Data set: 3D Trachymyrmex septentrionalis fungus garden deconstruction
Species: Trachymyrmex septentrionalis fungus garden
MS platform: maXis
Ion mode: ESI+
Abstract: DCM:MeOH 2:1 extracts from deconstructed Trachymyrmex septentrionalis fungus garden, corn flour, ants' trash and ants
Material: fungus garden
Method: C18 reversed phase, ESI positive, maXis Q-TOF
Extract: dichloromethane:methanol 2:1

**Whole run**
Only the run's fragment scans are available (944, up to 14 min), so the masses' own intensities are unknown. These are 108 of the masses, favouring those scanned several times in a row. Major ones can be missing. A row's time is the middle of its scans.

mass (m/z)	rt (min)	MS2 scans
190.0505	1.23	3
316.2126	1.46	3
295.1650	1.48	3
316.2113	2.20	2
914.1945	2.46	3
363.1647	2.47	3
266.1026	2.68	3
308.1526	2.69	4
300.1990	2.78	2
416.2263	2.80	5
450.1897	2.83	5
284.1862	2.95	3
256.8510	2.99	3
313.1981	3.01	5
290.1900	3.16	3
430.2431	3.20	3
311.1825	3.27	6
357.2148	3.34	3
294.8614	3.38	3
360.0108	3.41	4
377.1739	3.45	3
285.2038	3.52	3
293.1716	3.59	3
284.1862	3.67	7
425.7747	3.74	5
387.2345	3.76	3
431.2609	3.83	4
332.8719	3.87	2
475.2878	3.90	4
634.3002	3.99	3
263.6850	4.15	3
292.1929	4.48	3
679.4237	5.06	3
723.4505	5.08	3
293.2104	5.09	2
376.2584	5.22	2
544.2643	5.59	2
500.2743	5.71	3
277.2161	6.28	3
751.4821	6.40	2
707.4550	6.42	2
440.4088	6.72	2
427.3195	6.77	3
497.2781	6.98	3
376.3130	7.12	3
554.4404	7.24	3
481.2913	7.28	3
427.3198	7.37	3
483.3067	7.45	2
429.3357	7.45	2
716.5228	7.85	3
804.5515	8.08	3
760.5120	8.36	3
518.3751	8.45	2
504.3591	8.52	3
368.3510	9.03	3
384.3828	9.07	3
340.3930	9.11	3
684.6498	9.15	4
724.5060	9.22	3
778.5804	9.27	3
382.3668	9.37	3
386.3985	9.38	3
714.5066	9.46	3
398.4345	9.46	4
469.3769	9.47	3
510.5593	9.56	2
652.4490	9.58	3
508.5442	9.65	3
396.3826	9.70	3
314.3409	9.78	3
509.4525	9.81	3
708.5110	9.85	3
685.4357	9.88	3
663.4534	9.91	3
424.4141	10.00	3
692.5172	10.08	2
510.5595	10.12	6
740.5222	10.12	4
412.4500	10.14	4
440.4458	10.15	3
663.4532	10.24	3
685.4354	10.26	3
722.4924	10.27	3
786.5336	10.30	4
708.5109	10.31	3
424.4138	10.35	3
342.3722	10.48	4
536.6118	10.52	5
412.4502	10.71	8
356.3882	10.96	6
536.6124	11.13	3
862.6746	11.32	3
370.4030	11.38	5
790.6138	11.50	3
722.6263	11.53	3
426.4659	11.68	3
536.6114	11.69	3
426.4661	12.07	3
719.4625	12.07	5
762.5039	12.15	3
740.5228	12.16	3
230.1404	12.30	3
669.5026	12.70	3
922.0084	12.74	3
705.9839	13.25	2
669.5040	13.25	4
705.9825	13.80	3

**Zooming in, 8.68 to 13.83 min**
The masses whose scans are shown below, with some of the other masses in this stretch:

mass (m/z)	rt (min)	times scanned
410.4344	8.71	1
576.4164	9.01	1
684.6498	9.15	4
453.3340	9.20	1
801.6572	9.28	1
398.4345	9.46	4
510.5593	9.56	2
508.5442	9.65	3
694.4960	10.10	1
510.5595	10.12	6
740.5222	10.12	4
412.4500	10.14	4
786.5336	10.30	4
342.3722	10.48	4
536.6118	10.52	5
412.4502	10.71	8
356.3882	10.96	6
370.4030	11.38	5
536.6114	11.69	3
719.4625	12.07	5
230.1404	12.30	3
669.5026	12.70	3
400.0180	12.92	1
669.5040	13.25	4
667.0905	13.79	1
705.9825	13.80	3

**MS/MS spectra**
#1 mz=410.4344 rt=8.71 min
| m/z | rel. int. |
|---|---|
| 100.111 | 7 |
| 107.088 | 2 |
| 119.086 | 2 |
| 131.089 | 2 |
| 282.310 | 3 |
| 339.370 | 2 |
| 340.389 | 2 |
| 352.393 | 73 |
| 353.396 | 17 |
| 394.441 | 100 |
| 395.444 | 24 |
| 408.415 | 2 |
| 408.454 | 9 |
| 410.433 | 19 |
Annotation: Tentative composition C27H56NO+.

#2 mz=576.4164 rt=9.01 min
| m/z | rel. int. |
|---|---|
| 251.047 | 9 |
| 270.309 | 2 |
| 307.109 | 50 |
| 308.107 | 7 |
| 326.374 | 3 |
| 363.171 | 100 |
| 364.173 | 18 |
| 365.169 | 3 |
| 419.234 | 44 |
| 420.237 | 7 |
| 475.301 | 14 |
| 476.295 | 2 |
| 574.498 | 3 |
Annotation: Tentative formulas, best first: C34H59NO4P+, score 0.21. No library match.

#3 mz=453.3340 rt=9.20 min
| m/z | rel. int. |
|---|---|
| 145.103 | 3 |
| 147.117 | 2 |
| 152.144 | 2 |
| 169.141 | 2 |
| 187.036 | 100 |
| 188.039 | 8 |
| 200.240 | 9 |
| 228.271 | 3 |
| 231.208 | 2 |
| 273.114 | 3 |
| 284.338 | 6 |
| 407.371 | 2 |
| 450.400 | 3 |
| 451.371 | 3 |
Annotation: Tentative composition C28H46NaO3+. This ion alone may not settle the call. Estimated probability 0.87.
Annotated peaks:
m/z 187.036 C9H8NaO3+

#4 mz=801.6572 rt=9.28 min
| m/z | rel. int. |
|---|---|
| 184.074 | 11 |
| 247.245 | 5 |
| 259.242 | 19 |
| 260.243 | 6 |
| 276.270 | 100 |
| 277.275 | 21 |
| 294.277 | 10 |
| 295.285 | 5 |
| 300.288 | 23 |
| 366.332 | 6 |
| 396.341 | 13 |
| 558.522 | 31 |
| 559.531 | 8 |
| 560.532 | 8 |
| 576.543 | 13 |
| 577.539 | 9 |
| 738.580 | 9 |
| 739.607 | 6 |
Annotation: Likely formula C45H85NO9 ([M+NH4]+, ion C45H89N2O9+). Estimated probability 0.82. Class: Sphingolipids.
Annotated peaks:
m/z 259.242 C19H31+
m/z 276.270 C19H34N+
m/z 396.341 C28H44O+•
m/z 559.531 C34H71O5+
m/z 739.607 C44H83O8+ loss of CH6N2O

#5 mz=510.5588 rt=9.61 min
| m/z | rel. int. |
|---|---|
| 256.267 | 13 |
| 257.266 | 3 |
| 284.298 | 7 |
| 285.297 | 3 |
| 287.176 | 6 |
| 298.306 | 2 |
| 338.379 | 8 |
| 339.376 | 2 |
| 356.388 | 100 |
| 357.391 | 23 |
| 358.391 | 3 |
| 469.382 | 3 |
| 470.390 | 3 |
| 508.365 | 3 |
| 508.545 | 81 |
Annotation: Tentative formulas, best first: C34H72NO+, score 0.45. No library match.

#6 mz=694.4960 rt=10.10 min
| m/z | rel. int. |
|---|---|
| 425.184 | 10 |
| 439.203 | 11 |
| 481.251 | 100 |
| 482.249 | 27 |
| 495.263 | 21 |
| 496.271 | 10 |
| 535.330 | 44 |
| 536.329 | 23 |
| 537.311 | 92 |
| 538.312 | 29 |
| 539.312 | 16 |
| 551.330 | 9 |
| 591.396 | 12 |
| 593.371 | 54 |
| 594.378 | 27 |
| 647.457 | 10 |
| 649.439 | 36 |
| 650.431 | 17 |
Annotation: Mass differences fit C2H7N to 649.439. No formula scored well. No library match.

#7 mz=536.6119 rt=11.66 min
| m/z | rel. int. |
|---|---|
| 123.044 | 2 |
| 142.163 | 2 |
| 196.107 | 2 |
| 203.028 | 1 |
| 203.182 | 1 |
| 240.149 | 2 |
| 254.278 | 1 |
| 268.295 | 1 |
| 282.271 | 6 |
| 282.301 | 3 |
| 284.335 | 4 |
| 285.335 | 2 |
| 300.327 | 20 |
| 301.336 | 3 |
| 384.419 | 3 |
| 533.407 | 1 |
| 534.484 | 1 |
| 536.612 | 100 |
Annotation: Tentative composition C37H78N+. This scan alone may not settle the call.

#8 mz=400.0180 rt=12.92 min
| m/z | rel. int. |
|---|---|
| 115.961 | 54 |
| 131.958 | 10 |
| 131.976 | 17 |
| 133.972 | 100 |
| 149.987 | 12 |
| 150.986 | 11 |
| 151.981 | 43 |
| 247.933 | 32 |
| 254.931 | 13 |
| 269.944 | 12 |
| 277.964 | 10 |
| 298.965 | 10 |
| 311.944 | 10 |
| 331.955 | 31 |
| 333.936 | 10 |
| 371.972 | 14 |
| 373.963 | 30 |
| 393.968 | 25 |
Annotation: Likely inorganic or metal-containing ion. Estimated probability 0.80.

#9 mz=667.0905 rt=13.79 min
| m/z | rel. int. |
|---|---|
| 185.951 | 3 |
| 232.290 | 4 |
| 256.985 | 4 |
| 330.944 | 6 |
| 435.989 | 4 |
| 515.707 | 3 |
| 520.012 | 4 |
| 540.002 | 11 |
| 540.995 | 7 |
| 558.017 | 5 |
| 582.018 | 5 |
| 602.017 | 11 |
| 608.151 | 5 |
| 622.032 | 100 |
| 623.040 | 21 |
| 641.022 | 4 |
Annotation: No formula scored well. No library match.

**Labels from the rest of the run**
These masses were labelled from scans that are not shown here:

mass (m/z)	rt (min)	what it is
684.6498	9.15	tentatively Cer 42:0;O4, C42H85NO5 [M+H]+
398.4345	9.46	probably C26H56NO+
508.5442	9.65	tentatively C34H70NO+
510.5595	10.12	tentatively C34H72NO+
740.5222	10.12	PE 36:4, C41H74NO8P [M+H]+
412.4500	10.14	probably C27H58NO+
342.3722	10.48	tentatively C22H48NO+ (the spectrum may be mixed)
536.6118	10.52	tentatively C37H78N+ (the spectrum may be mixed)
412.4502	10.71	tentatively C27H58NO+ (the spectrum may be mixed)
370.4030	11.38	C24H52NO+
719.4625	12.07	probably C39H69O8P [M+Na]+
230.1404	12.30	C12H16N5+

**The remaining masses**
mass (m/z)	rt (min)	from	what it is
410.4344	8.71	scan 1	tentatively C27H56NO+
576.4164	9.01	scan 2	unassigned
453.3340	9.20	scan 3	tentatively C28H46NaO3+
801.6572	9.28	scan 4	probably C45H85NO9 [M+NH4]+
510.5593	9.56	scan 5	unassigned
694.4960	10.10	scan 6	unassigned
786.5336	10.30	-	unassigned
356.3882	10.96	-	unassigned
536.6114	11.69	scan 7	tentatively C37H78N+
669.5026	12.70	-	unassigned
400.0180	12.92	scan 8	probably an inorganic or metal-containing ion
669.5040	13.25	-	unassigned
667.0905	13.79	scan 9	unassigned
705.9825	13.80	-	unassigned